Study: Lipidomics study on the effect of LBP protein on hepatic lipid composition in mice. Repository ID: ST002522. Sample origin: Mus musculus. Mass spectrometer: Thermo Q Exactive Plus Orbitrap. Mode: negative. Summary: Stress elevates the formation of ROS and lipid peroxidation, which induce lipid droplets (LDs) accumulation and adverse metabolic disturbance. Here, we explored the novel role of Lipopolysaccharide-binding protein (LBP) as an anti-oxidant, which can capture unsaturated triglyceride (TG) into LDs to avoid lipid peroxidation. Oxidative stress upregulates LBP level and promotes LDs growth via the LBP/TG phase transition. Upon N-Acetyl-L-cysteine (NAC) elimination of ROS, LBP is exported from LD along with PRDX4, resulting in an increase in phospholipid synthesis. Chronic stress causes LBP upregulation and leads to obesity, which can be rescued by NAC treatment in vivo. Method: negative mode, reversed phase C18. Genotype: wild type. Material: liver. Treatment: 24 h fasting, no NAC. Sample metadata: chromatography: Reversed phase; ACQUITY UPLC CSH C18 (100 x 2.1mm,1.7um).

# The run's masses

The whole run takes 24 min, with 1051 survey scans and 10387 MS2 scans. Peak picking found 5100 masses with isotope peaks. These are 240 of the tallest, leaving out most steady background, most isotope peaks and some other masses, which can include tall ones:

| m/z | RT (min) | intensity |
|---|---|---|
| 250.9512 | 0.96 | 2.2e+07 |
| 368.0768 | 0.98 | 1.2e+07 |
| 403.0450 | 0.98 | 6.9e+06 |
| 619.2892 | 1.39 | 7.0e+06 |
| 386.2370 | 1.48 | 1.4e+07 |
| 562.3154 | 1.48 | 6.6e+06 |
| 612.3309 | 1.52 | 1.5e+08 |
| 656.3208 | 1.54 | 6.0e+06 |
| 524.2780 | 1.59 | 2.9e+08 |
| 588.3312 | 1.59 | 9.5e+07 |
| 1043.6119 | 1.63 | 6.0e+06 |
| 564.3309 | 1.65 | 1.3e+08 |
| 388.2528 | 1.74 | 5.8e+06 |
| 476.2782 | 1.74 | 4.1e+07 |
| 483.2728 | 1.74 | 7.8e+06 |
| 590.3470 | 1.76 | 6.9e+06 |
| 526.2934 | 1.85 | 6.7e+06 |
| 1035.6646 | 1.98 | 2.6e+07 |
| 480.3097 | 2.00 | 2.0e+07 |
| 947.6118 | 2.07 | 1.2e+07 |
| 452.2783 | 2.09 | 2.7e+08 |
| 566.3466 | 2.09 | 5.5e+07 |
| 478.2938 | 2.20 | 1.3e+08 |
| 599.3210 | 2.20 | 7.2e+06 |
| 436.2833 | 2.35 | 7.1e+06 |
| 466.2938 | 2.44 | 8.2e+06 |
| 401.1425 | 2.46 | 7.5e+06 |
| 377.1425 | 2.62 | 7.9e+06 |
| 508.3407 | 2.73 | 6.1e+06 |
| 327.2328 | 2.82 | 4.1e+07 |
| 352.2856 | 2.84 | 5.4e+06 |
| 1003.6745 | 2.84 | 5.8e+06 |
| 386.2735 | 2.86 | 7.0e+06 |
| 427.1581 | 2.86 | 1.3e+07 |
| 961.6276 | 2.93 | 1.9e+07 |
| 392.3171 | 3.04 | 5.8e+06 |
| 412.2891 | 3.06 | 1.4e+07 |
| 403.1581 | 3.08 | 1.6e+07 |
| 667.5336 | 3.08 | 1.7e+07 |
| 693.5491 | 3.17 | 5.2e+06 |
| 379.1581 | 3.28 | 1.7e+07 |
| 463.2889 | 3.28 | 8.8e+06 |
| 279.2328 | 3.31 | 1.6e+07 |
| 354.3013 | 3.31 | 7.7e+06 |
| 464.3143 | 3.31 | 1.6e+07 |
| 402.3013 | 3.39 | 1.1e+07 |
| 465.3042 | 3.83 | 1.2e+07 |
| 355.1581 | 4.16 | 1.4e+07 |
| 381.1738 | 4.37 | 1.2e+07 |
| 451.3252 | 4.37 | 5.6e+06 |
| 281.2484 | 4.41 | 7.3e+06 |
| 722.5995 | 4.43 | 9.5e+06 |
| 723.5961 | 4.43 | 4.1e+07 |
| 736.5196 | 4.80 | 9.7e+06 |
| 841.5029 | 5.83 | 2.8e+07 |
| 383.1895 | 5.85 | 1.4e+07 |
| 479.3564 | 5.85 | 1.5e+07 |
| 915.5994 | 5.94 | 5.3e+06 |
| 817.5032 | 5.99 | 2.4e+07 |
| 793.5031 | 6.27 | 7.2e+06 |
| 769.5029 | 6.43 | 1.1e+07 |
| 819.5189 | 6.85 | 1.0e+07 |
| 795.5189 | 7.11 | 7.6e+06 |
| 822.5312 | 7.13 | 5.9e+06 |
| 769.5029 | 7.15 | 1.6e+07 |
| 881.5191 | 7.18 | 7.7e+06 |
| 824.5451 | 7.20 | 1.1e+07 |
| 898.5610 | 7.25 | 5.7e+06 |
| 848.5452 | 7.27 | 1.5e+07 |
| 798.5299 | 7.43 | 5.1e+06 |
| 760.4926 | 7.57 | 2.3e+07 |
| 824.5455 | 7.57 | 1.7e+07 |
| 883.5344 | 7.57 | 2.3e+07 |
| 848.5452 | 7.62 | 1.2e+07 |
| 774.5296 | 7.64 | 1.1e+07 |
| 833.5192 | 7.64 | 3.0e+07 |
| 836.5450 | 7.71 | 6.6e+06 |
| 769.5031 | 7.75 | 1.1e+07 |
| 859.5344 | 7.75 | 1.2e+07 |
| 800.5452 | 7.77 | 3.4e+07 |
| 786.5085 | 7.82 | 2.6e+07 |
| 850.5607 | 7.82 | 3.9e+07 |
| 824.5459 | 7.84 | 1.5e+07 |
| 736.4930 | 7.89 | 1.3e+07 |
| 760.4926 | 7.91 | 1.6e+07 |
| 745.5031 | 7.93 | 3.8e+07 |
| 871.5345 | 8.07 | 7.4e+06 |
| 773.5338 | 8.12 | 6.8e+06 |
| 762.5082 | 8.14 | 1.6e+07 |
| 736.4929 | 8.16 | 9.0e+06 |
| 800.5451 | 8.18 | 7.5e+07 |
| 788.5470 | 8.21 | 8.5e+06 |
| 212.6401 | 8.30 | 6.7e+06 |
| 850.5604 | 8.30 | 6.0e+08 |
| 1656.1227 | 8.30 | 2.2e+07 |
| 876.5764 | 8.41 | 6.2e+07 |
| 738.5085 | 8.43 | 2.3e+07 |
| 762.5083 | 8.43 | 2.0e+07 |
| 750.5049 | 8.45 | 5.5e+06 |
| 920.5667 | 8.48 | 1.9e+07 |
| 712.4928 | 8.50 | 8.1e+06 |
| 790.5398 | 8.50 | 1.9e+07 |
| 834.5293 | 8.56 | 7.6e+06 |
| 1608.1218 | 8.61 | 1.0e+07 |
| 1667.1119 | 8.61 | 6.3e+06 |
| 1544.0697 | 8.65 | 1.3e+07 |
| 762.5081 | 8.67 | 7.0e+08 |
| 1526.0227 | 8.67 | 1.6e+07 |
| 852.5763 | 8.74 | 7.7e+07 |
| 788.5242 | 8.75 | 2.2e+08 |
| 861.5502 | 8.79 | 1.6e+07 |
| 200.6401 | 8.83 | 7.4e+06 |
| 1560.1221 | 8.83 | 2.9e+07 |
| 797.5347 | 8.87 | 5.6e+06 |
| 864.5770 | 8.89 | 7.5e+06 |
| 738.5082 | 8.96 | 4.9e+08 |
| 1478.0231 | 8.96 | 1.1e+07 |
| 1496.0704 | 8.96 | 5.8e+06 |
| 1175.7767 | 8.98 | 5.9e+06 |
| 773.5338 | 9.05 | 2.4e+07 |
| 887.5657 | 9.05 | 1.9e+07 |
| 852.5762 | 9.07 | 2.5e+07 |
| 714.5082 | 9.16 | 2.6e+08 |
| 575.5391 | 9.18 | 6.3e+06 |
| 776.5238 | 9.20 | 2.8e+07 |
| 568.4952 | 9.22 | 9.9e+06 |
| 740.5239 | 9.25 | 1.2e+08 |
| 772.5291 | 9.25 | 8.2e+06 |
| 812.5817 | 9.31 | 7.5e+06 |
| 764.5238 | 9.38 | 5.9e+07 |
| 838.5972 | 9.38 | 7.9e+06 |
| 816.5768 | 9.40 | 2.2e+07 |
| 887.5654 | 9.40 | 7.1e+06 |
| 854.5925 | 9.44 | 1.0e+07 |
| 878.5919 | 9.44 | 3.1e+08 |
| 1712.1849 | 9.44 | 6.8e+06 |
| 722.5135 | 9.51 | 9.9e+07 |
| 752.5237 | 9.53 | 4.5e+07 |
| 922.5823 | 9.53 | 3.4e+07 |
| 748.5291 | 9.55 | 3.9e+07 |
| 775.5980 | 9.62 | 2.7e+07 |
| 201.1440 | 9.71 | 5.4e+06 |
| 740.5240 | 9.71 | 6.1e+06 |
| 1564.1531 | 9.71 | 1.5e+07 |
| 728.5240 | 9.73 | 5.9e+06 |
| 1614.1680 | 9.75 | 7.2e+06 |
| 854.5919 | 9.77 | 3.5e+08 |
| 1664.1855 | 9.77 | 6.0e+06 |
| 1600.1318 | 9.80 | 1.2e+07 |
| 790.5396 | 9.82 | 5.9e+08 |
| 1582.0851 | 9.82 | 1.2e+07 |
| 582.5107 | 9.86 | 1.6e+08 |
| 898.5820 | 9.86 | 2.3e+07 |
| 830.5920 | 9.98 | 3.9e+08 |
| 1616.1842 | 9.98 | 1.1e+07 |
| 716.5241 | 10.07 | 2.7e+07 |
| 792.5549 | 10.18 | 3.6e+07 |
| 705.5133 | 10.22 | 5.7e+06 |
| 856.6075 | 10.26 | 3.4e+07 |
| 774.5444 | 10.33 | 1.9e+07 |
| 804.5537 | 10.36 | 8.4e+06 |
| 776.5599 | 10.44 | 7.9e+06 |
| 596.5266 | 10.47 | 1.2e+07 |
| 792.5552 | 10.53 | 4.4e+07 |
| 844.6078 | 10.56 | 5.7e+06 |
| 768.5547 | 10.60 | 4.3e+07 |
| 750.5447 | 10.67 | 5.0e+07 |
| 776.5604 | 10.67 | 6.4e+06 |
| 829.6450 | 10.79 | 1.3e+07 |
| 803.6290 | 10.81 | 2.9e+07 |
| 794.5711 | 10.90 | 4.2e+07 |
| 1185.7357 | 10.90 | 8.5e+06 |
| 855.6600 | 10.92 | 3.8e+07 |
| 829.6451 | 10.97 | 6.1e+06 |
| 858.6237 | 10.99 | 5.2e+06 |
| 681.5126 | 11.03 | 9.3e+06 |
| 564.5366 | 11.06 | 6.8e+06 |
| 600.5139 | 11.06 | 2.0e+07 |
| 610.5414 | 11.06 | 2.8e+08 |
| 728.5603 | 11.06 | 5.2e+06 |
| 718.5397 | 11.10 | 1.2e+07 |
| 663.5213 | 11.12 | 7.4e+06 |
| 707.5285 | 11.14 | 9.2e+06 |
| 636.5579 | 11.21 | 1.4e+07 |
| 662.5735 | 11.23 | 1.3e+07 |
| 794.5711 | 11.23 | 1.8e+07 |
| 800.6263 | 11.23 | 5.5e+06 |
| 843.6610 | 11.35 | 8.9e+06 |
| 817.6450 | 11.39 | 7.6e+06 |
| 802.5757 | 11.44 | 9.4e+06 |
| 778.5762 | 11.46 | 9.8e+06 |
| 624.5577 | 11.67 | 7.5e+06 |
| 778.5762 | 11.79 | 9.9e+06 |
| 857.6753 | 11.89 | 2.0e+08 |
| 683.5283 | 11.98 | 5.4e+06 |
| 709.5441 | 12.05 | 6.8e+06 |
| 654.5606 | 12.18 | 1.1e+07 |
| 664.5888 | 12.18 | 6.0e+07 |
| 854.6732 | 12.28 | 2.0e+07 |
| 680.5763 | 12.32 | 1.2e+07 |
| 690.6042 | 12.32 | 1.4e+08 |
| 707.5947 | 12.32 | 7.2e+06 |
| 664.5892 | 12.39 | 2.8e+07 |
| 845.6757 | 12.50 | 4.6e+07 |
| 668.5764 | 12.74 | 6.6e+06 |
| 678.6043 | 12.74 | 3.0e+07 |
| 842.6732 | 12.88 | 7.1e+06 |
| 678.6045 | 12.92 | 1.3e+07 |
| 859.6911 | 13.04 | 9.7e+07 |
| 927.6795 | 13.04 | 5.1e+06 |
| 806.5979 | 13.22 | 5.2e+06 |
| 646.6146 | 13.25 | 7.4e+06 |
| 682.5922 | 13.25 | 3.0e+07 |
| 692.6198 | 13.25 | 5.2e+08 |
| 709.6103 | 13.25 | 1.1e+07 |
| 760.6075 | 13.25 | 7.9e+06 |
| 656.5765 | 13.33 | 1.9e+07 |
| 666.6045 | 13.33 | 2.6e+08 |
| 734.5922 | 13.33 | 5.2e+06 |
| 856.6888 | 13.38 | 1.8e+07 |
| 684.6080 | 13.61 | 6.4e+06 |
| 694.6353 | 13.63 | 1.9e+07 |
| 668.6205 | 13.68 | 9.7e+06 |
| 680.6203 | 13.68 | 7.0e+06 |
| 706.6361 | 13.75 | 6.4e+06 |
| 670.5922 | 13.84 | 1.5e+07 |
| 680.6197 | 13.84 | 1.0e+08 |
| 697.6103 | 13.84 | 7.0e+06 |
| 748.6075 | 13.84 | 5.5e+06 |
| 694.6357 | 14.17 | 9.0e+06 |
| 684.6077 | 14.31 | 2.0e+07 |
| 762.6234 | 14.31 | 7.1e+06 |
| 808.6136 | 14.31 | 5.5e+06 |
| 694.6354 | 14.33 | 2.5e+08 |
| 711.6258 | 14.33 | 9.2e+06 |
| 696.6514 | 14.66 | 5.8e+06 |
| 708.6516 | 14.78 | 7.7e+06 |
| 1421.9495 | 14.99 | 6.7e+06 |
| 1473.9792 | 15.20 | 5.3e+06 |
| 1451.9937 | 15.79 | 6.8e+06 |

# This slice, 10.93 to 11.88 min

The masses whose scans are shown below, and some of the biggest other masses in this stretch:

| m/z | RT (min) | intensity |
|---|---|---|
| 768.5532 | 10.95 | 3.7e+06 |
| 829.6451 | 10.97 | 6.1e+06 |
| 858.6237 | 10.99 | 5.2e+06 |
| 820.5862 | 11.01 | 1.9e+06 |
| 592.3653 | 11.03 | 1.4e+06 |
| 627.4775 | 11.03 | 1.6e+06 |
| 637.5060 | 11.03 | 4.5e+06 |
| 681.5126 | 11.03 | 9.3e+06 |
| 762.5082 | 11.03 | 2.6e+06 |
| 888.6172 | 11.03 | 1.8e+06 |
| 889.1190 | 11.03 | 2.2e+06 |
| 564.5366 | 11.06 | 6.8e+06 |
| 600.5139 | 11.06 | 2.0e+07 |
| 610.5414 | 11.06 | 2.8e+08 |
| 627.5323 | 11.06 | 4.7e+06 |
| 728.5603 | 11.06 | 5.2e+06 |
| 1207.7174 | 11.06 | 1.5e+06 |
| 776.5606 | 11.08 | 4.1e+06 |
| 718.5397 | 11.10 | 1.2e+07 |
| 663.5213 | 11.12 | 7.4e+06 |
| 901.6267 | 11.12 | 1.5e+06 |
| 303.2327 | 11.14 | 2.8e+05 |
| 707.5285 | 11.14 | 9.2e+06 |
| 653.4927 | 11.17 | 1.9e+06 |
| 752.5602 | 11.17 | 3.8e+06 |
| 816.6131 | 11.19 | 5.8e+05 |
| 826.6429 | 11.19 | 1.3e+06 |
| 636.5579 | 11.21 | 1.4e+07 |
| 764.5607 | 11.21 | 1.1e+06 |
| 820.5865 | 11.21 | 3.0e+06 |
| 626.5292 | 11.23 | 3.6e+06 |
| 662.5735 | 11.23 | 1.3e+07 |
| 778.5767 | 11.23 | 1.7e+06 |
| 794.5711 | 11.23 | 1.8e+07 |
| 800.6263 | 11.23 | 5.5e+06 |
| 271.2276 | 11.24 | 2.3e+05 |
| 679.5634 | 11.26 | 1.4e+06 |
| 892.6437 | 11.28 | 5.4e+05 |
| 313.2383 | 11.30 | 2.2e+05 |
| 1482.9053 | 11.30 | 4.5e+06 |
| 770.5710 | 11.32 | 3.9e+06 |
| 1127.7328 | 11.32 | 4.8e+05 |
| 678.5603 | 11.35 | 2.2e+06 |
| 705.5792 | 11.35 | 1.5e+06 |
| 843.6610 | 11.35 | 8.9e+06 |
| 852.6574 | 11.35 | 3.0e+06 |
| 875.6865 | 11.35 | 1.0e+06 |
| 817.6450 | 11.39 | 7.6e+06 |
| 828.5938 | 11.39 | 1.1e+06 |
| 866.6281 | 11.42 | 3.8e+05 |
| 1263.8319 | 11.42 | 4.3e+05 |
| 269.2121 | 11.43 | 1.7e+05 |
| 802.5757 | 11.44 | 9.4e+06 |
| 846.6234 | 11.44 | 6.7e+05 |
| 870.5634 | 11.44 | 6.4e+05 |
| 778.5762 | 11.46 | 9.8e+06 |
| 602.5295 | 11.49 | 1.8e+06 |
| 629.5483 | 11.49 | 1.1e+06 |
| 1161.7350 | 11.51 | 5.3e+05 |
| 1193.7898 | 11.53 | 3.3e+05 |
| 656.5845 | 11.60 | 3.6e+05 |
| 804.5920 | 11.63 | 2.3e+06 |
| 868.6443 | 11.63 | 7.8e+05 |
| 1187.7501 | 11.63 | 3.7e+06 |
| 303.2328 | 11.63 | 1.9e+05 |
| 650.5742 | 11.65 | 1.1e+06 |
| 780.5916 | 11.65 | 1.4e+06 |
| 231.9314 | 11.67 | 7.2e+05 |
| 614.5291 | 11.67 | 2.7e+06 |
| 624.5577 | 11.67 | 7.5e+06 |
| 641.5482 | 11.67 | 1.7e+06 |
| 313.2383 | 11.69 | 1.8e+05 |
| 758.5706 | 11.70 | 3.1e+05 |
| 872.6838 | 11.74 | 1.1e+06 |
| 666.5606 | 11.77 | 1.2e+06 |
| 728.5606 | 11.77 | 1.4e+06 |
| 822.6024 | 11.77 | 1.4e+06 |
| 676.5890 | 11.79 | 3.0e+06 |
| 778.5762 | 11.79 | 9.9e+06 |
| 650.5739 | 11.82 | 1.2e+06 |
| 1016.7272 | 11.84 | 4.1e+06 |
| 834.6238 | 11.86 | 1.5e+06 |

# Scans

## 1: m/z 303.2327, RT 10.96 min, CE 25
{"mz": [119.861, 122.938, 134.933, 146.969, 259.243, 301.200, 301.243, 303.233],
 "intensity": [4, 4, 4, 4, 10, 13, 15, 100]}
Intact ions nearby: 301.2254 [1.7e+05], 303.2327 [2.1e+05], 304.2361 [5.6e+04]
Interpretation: Tentative composition C20H31O2-. A better scan would help confirm this.

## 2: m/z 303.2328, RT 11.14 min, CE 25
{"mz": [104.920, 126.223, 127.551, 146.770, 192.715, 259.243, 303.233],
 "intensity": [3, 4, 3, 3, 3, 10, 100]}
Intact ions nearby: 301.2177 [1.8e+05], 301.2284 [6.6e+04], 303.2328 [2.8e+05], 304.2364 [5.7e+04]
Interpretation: Tentative composition C20H31O2-. A better scan would help confirm this.

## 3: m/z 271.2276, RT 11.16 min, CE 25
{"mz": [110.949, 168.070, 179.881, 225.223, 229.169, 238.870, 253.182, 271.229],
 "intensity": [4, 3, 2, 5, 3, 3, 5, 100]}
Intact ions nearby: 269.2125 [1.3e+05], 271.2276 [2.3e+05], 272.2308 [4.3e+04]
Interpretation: The ion is C16H31O3-. A better scan would help confirm this.

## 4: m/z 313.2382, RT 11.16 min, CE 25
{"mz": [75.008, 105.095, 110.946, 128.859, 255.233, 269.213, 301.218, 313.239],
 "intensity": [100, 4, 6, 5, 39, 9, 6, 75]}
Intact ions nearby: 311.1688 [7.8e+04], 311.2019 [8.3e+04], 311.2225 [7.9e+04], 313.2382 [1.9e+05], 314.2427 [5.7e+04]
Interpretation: C18H33O4-; most likely C18H34O4 as [M-H]-. No structure assigned.

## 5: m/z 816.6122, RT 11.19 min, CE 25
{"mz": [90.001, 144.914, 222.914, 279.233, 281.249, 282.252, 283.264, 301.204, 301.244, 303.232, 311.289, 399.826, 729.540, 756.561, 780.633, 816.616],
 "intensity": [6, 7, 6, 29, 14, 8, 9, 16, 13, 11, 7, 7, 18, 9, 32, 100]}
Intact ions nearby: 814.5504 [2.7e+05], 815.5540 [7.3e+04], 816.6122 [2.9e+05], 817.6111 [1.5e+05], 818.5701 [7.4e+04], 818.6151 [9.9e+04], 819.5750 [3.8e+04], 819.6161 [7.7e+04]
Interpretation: The ion is C45H87NO9P-. A better scan would help confirm this.

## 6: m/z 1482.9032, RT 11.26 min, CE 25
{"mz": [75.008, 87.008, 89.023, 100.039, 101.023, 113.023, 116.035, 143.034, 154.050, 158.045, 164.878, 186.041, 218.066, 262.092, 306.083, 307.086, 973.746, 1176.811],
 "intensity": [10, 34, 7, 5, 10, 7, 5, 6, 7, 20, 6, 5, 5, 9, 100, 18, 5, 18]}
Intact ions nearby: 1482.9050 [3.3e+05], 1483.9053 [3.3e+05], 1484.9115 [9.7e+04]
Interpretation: Tentatively CCCCCCCCCCCCCC=CC(O)C(COC1OC(CO)C(OC2OC(CO)C(OC3OC(CO)C(O)C(O)C3NC(C)=O)C(OC3(C(=O)O)CC(O)C(NC(=O)CO)C(C(O)C(O)CO)O3)C2O)C(O)C1O)NC(=O)CCCCCCCCCCCCCCCCCCCCCCC or a related isomer (C73H133N3O27, [M-H]-). Confidence 0.51.
Peak formulas, by exact mass:
973.746 C57H101N2O10-
306.083 C11H16NO9-
262.092 C10H16NO7-
218.066 C8H12NO6-
186.041 C7H8NO5-
158.045 C6H8NO4-
154.050 C7H8NO3-
143.034 C6H7O4-
116.035 C4H6NO3-
101.023 C4H5O3-
100.039 C4H6NO2-
Candidates for C73H133N3O27 [M-H]-, with the chance of each:
CCCCCCCCCCCCCC=CC(O)C(COC1OC(CO)C(OC2OC(CO)C(OC3OC(CO)C(O)C(O)C3NC(C)=O)C(OC3(C(=O)O)CC(O)C(NC(=O)CO)C(C(O)C(O)CO)O3)C2O)C(O)C1O)NC(=O)CCCCCCCCCCCCCCCCCCCCCCC: 0.17
none of these: 0.83

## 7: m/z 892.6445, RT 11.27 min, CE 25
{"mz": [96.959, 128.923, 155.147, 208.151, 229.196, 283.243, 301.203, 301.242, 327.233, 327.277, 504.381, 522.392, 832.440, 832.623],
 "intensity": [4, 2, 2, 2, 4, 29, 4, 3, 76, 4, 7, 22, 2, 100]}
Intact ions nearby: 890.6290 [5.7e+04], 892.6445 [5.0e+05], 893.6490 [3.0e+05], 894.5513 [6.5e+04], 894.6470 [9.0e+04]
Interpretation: Probably PC O-42:6, C50H90NO7P, as [M+HCOO]-. Confidence 0.76.
Peak formulas, by exact mass:
832.623 C49H87NO7P- loss of C2H4O2
522.392 C27H57NO6P-
504.381 C27H55NO5P-
327.233 C22H31O2-
283.243 C21H31-
229.196 C17H25-

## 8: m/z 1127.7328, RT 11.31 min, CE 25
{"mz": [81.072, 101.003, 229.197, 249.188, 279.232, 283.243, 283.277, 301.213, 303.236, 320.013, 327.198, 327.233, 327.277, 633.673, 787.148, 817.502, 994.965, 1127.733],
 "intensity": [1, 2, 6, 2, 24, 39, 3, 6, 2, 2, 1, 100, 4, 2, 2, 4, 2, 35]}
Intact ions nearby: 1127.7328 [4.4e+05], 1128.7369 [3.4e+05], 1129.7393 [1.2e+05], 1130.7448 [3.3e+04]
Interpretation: Tentatively CCC=CCC=CCC=CCC=CCC=CCC=CCCC(=O)OCC(COP(=O)(O)OCC(CO)OC(=O)CCCCCCCC=CCC=CCCCCC)OC(=O)CCC=CCC=CCC=CCC=CCC=CCC=CCC or a related isomer (C68H105O11P, [M-H]-). Confidence 0.52. Likely class: Glycerophospholipids.
Peak formulas, by exact mass:
1127.733 C68H104O11P- (precursor)
327.233 C22H31O2-
283.243 C21H31-
279.232 C18H31O2-
229.197 C17H25-
Candidates for C68H105O11P [M-H]-, with the chance of each:
CCC=CCC=CCC=CCC=CCC=CCC=CCCC(=O)OCC(COP(=O)(O)OCC(CO)OC(=O)CCCCCCCC=CCC=CCCCCC)OC(=O)CCC=CCC=CCC=CCC=CCC=CCC=CCC: 0.28
CCC=CCC=CCC=CCC=CCC=CCC=CCCC(=O)OCC(COP(=O)(O)OCC(CO)OC(=O)CCCCCCC=CCC=CCC=CCC=CCC)OC(=O)CCCCCCC=CCC=CCC=CCC=CCC: 0.08
CCC=CCC=CCC=CCC=CCC=CCC=CCCC(=O)OC(CO)COP(=O)(O)OCC(COC(=O)CCCCCCCC=CCC=CCCCCC)OC(=O)CCC=CCC=CCC=CCC=CCC=CCC=CCC: 0.06
CCC=CCC=CCC=CCC=CCC=CCC=CCCC(=O)OC(COC(=O)CCCCCCC=CCC=CCC=CCC=CCC)COP(=O)(O)OCC(CO)OC(=O)CCCCCCC=CCC=CCC=CCC=CCC: 0.03
none of these: 0.55

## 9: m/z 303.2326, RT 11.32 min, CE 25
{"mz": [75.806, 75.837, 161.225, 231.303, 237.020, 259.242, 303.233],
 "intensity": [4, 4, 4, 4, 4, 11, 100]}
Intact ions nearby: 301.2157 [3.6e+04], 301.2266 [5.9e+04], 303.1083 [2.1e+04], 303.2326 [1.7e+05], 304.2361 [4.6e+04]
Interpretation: Tentative composition C20H31O2-. A better scan would help confirm this.

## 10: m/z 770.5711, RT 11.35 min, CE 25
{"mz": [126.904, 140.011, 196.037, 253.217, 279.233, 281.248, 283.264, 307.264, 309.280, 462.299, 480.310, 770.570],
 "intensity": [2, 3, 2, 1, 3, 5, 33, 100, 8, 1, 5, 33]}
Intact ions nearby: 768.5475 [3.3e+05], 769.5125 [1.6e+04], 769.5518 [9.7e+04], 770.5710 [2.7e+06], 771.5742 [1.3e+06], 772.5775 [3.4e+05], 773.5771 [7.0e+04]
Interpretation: Lipid: PE 18:0_20:2 (C43H82NO8P, [M-H]-).
Peak formulas, by exact mass:
770.570 C43H81NO8P- (precursor)
480.310 C23H47NO7P-
309.280 C20H37O2-
307.264 C20H35O2-
283.264 C18H35O2-
281.248 C18H33O2-

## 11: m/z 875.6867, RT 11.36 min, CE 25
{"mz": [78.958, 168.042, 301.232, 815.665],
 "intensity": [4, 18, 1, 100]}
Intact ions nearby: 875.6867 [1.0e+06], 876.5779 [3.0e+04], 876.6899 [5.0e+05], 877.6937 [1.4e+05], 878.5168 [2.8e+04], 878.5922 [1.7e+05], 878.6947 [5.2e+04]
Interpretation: Probably SM 42:1;O3, C47H95N2O7P, as [M+HCOO]-. Confidence 0.85.
Peak formulas, by exact mass:
815.665 C46H92N2O7P- loss of C2H4O2
168.042 C4H11NO4P-

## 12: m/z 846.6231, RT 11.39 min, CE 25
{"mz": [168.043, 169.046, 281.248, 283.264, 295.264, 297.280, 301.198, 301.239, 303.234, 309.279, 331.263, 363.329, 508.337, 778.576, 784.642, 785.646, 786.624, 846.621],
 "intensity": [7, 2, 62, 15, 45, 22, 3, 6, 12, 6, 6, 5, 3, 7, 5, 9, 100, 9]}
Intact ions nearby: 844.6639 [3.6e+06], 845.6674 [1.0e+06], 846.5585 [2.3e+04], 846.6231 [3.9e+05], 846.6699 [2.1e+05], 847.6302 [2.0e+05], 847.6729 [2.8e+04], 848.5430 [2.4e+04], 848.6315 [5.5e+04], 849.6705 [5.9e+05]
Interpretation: The ion is C46H89NO10P-. Confidence 0.91.
Peak formulas, by exact mass:
846.621 C46H89NO10P- (precursor)
778.576 C45H81NO7P-
331.263 C22H35O2-
309.279 C20H37O2-
303.234 C20H31O2-
301.239 C17H33O4-
297.280 C19H37O2-
295.264 C19H35O2-
283.264 C18H35O2-
281.248 C18H33O2-
168.043 C4H11NO4P-

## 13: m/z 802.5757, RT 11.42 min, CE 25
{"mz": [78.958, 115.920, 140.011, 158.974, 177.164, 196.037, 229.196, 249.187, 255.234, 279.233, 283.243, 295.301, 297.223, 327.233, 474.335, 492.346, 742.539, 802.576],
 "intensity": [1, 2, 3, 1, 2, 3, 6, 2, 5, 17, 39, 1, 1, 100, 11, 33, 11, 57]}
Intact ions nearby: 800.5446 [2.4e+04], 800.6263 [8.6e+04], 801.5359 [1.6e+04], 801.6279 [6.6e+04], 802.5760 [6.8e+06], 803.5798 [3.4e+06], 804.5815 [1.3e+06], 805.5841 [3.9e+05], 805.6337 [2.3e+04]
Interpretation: The ion is C47H81NO7P-. Confidence 0.99. Likely class: Glycerophospholipids.
Peak formulas, by exact mass:
802.576 C47H81NO7P- (precursor)
492.346 C25H51NO6P-
474.335 C25H49NO5P-
327.233 C22H31O2-
283.243 C21H31-
279.233 C18H31O2-
255.234 C16H31O2-
229.196 C17H25-

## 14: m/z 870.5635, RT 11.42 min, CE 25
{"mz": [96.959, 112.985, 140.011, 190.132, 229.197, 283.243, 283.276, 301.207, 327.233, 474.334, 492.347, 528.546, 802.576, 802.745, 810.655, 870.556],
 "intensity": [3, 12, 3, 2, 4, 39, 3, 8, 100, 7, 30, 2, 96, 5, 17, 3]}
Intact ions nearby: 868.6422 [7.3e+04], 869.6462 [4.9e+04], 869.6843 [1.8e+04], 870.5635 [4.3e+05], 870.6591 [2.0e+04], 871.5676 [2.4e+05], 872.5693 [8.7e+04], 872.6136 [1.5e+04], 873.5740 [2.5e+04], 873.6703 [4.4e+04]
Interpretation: Probably PE O-42:7, C47H82NO7P, as [M-H+HCOONa]-. Another ion of the same compound would help confirm this. Confidence 0.80.
Peak formulas, by exact mass:
870.556 C48H82NNaO9P- (precursor)
802.576 C47H81NO7P- loss of CHNaO2
492.347 C32H46NO3-
327.233 C22H31O2-
283.243 C21H31-
112.985 C2H2NaO4-

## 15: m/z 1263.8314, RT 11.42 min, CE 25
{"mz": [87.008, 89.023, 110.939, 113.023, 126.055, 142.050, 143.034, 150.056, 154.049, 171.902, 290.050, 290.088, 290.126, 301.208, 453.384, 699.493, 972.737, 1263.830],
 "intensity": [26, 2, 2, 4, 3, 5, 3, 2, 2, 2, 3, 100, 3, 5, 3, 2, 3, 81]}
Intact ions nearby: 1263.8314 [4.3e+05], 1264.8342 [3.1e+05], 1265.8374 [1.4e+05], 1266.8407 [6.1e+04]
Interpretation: C65H119N2O21-; most likely C65H120N2O21 as [M-H]-. No structure assigned. Confidence 0.90. Likely class: Sphingolipids.
Peak formulas, by exact mass:
1263.830 C65H119N2O21- (precursor)
290.088 C11H16NO8-
142.050 C6H8NO3-
Candidates for C65H120N2O21 [M-H]-, with the chance of each:
GM3 d18:1/24:0, CCCCCCCCCCCCCC=CC(O)C(COC1OC(CO)C(OC2OC(CO)C(O)C(OC3(C(=O)O)CC(O)C(NC(C)=O)C(C(O)C(O)CO)O3)C2O)C(O)C1O)NC(=O)CCCCCCCCCCCCCCCCCCCCCCC: 0.28
GM3 d20:1/22:0, CCCCCCCCCCCCCCCC=CC(O)C(COC1OC(CO)C(OC2OC(CO)C(O)C(OC3(C(=O)O)CC(O)C(NC(C)=O)C(C(O)C(O)CO)O3)C2O)C(O)C1O)NC(=O)CCCCCCCCCCCCCCCCCCCCC: 0.10
none of these: 0.62

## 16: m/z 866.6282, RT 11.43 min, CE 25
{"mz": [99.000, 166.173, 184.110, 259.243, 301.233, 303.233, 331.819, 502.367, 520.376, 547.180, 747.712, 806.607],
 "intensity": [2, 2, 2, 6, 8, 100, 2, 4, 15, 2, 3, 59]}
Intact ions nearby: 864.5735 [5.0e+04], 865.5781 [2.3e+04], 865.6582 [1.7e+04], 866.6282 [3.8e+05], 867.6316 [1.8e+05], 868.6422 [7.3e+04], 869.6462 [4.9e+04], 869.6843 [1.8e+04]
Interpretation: A weak lead: PC O-40:5, C48H88NO7P, [M+HCOO]-. Confidence 0.57.
Peak formulas, by exact mass:
806.607 C47H85NO7P- loss of C2H4O2
520.376 C27H55NO6P-
303.233 C20H31O2-
259.243 C19H31-

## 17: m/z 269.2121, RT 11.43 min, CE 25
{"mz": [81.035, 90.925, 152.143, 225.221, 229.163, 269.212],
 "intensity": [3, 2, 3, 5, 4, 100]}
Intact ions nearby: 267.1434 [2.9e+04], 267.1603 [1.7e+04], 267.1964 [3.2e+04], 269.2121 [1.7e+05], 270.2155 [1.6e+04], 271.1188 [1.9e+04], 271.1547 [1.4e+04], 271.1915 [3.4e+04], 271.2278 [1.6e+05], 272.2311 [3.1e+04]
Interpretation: Tentative composition C16H29O3-.

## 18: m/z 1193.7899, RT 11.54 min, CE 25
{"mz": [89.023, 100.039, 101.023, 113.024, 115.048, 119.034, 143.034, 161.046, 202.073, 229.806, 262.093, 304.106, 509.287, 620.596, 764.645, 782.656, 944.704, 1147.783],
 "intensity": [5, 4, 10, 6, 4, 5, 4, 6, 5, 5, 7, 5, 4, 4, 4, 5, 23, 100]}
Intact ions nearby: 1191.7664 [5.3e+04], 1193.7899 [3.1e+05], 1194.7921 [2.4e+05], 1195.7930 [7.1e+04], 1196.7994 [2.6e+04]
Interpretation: The ion is C61H113N2O20-. Confidence 0.97.
Peak formulas, by exact mass:
1147.783 C60H111N2O18- loss of CH2O2
944.704 C52H98NO13-
262.093 C10H16NO7-
202.073 C8H12NO5-
161.046 C6H9O5-
143.034 C6H7O4-
113.024 C5H5O3-
101.023 C4H5O3-
89.023 C3H5O3-

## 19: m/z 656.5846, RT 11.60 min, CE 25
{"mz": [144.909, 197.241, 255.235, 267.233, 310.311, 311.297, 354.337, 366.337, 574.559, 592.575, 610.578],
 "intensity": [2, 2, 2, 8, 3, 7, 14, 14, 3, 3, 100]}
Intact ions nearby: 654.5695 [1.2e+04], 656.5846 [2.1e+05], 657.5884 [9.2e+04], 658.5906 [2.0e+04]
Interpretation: The ion is C39H78NO6-. Confidence 1.00.
Peak formulas, by exact mass:
610.578 C38H76NO4- loss of CH2O2
366.337 C23H44NO2-
354.337 C22H44NO2-
267.233 C17H31O2-

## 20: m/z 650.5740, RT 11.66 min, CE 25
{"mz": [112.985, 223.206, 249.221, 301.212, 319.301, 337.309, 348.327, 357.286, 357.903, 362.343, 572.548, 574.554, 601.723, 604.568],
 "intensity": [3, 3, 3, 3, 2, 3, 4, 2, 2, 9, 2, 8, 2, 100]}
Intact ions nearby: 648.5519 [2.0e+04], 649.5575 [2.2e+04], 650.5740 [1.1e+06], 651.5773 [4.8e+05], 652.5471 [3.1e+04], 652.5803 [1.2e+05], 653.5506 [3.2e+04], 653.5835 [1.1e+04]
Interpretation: The ion is C40H76NO5-. Confidence 1.00. Likely class: Sphingolipids.
Peak formulas, by exact mass:
604.568 C39H74NO3- loss of CH2O2
362.343 C24H44NO-

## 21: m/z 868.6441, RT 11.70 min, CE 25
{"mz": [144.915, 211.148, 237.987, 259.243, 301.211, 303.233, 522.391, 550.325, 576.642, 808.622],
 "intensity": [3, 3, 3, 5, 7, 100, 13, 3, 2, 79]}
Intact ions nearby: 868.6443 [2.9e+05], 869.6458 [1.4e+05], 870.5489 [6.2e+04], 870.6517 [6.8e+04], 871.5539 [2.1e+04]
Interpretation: Probably PC O-40:4, C48H90NO7P, as [M+HCOO]-. Confidence 0.71.
Peak formulas, by exact mass:
808.622 C47H87NO7P- loss of C2H4O2
522.391 C31H54O6-•
303.233 C20H31O2-
259.243 C19H31-

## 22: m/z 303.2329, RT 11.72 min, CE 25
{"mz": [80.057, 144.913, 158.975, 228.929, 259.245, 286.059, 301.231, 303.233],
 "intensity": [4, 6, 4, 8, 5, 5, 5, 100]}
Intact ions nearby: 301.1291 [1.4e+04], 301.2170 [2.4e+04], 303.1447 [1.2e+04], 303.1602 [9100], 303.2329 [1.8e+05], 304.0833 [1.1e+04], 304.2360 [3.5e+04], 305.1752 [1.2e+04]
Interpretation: Tentative composition C20H31O2-. A better scan would help confirm this.

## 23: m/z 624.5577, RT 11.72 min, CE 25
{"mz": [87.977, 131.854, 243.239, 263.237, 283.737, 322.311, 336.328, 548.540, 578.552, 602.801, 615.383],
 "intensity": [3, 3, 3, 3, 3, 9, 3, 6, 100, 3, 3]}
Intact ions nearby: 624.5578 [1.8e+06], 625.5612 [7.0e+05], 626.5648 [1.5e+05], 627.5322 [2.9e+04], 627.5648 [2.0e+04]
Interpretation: The ion is C38H74NO5-. Confidence 1.00.
Peak formulas, by exact mass:
578.552 C37H72NO3- loss of CH2O2
548.540 C36H70NO2- loss of C2H4O3
322.311 C21H40NO-

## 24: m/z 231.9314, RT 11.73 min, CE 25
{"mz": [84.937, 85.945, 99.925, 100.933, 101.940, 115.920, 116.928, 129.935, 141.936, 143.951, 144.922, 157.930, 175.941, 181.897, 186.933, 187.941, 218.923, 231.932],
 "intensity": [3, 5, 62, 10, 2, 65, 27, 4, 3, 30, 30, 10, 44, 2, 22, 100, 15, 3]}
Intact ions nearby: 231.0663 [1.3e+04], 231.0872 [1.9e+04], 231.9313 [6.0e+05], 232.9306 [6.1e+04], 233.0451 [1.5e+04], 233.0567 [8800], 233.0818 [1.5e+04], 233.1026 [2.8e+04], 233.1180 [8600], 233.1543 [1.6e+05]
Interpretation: Reads as inorganic or metal-containing ion. Confidence 0.80.

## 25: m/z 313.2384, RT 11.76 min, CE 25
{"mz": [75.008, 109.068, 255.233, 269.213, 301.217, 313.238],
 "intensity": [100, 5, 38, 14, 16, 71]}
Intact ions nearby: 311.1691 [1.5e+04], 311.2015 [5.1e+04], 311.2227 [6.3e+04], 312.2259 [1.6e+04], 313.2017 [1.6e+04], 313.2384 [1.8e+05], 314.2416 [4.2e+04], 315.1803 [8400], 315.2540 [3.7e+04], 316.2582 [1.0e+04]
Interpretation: C18H33O4-; most likely C18H34O4 as [M-H]-. No structure assigned.

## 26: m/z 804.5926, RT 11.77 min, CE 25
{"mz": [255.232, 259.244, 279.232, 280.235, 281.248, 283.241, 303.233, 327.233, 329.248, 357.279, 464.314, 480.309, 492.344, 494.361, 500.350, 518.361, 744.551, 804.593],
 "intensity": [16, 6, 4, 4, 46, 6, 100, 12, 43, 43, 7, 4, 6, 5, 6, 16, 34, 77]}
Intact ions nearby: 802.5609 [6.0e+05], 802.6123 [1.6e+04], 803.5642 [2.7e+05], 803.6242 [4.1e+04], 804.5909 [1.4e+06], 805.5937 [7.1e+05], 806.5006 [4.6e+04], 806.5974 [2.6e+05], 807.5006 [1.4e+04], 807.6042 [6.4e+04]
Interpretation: C47H83NO7P-; most likely C47H84NO7P as [M-H]-. No structure assigned. Confidence 0.74. Likely class: Glycerophospholipids.
Peak formulas, by exact mass:
804.593 C47H83NO7P- (precursor)
518.361 C27H53NO6P-
500.350 C27H51NO5P-
494.361 C25H53NO6P-
464.314 C23H47NO6P-
357.279 C24H37O2-
329.248 C22H33O2-
327.233 C22H31O2-
303.233 C20H31O2-
281.248 C18H33O2-
279.232 C18H31O2-
255.232 C16H31O2-

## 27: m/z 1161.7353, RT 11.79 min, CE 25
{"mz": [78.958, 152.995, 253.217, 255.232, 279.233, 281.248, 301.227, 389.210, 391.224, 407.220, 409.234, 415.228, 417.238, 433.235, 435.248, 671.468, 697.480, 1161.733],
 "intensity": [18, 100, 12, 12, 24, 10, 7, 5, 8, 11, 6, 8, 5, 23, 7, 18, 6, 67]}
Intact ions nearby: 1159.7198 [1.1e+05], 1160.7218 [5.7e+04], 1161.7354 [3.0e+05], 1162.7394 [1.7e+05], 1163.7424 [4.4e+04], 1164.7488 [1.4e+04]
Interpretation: Tentative composition C61H111O16P2-. Confidence 0.59. Likely class: Glycerophospholipids.
Peak formulas, by exact mass:
1161.733 C61H111O16P2- (precursor)
697.480 C39H70O8P-
433.235 C21H38O7P-
415.228 C28H31O3-
407.220 C19H36O7P-
391.224 C19H36O6P-
389.210 C19H34O6P-
281.248 C18H33O2-
279.233 C18H31O2-
255.232 C16H31O2-
253.217 C16H29O2-
152.995 C3H6O5P-
78.958 O3P-

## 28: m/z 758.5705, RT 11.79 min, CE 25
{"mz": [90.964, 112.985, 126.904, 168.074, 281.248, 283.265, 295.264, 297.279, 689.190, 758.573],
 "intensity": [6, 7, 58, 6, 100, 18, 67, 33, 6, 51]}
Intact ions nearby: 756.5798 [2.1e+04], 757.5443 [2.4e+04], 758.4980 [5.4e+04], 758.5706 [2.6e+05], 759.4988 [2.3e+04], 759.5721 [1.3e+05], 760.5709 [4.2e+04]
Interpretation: C42H81NO8P-; most likely C42H82NO8P as [M-H]-. No structure assigned. Confidence 0.98. Likely class: Glycerophospholipids.
Peak formulas, by exact mass:
758.573 C42H81NO8P- (precursor)
297.279 C19H37O2-
295.264 C19H35O2-
281.248 C18H33O2-

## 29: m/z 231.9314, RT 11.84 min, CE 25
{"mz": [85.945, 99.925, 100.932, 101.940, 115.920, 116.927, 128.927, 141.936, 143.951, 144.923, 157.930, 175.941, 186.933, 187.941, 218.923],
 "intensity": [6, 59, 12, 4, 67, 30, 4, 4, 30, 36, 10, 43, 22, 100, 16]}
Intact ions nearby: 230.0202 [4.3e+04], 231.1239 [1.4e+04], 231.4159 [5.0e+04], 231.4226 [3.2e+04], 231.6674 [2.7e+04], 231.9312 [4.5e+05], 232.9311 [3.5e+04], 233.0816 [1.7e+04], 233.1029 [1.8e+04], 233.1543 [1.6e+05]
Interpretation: Reads as inorganic or metal-containing ion. Confidence 0.80.

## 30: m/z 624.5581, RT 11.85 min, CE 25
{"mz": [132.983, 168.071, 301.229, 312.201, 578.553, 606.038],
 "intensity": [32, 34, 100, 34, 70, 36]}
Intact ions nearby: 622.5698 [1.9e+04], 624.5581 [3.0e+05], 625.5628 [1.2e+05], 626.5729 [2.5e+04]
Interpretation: Tentative composition C38H74NO5-. Much of the strong signal is not assigned to this ion.

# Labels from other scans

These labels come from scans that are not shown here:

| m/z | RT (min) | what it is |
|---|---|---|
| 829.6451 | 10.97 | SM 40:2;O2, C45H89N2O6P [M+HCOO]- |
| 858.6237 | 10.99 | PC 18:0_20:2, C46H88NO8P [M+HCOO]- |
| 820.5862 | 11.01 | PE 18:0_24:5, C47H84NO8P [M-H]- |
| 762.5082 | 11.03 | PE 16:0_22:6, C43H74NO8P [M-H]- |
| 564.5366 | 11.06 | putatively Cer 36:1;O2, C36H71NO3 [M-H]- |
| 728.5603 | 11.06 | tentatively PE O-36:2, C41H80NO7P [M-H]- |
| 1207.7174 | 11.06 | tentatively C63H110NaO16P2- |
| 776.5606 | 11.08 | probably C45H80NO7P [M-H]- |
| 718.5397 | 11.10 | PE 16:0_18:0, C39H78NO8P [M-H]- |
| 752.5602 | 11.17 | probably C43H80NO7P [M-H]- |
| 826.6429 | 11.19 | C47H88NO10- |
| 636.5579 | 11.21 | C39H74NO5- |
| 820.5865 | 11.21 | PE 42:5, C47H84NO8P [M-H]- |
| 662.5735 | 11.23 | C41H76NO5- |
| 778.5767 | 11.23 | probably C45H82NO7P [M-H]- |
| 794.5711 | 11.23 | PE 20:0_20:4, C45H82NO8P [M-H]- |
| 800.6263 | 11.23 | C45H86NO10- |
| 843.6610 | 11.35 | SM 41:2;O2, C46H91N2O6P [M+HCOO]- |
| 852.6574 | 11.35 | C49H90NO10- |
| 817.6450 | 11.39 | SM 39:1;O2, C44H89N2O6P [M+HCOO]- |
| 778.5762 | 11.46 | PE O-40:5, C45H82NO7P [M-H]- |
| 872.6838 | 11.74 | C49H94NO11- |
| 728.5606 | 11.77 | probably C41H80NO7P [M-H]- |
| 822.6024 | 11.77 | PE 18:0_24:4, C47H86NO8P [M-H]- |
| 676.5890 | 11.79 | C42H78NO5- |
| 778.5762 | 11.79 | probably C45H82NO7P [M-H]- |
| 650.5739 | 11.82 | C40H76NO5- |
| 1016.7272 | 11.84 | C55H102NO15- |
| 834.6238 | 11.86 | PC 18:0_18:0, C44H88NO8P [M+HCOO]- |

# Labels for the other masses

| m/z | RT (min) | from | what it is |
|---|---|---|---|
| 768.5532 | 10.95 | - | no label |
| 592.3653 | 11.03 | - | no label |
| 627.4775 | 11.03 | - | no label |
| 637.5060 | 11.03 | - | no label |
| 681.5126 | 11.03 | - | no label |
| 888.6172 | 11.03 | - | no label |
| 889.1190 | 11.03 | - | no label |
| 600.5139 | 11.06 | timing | probably [M+Cl]- of the molecule that gives 564.5366 (putatively Cer 36:1;O2) |
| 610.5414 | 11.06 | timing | probably [M+HCOO]- of the molecule that gives 564.5366 (putatively Cer 36:1;O2) |
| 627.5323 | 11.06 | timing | probably [M+NO3]- of the molecule that gives 564.5366 (putatively Cer 36:1;O2) |
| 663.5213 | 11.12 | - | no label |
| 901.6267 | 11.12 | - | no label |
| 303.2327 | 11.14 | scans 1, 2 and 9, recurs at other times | tentatively C20H31O2- (perhaps background, or a peak's tail) |
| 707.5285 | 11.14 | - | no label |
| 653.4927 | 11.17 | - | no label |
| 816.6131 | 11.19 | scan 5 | probably C45H87NO9P- |
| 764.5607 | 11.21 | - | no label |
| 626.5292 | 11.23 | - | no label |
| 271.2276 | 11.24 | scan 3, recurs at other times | probably C16H31O3- (perhaps background, or a peak's tail) |
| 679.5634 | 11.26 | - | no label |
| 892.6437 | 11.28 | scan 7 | likely PC O-42:6, C50H90NO7P [M+HCOO]- |
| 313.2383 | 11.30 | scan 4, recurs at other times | probably C18H34O4 [M-H]- (perhaps background, or a peak's tail) |
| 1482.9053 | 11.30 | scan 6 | tentatively CCCCCCCCCCCCCC=CC(O)C(COC1OC(CO)C(OC2OC(CO)C(OC3OC(CO)C(O)C(O)C3NC(C)=O)C(OC3(C(=O)O)CC(O)C(NC(=O)CO)C(C(O)C(O)CO)O3)C2O)C(O)C1O)NC(=O)CCCCCCCCCCCCCCCCCCCCCCC or an isomer, C73H133N3O27 [M-H]- |
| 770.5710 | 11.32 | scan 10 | PE 18:0_20:2, C43H82NO8P [M-H]- |
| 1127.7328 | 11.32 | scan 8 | tentatively CCC=CCC=CCC=CCC=CCC=CCC=CCCC(=O)OCC(COP(=O)(O)OCC(CO)OC(=O)CCCCCCCC=CCC=CCCCCC)OC(=O)CCC=CCC=CCC=CCC=CCC=CCC=CCC or an isomer, C68H105O11P [M-H]- |
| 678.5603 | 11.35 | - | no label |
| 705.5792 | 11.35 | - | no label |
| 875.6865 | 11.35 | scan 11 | likely SM 42:1;O3, C47H95N2O7P [M+HCOO]- |
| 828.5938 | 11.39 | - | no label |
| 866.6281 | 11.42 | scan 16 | tentatively PC O-40:5, C48H88NO7P [M+HCOO]- |
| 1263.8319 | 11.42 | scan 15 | probably C65H120N2O21 [M-H]- |
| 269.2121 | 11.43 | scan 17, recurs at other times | tentatively C16H29O3- (perhaps background, or a peak's tail) |
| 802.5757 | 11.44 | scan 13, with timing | probably [M-H]- of the molecule that gives 870.5634 (likely PE O-42:7) |
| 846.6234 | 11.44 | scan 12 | C46H89NO10P- |
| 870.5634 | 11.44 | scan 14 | likely PE O-42:7, C47H82NO7P [M-H+HCOONa]- |
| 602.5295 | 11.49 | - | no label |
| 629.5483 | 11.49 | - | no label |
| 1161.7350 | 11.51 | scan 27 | tentatively C61H111O16P2- |
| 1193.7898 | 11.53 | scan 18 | C61H113N2O20- |
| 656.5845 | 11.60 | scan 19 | C39H78NO6- |
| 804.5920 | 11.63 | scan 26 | probably C47H84NO7P [M-H]- |
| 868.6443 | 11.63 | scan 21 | likely PC O-40:4, C48H90NO7P [M+HCOO]- |
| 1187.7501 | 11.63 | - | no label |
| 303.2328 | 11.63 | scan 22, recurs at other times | tentatively C20H31O2- (perhaps background, or a peak's tail) |
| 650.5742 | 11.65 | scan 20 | C40H76NO5- |
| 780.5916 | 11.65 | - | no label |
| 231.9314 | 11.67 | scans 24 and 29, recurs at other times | probably an inorganic or metal-containing ion (perhaps background, or a peak's tail) |
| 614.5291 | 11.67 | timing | probably [M+Cl]- of the molecule that gives 624.5577 (C37H73NO3) |
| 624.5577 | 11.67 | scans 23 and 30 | C38H74NO5-, which with 614.5291 and 641.5482 fits [M+HCOO]- of C37H73NO3 |
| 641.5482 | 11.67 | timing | probably [M+NO3]- of the molecule that gives 624.5577 (C37H73NO3) |
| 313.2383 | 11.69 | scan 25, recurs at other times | probably C18H34O4 [M-H]- (perhaps background, or a peak's tail) |
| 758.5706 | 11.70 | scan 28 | probably C42H82NO8P [M-H]- |
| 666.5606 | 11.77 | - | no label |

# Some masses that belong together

- At 11.06 min, 4 masses probably come from one molecule, putatively Cer 36:1;O2 (C36H71NO3): 564.5366 [M-H]-, 610.5414 [M+HCOO]-, 600.5139 [M+Cl]- and 627.5323 [M+NO3]-.
- At 11.44 min, 2 masses probably come from one molecule, likely PE O-42:7 (C47H82NO7P): 870.5634 [M-H+HCOONa]- and 802.5757 [M-H]-.
- At 11.67 min, 3 masses probably come from one molecule, C37H73NO3: 624.5577 [M+HCOO]-, 614.5291 [M+Cl]- and 641.5482 [M+NO3]-.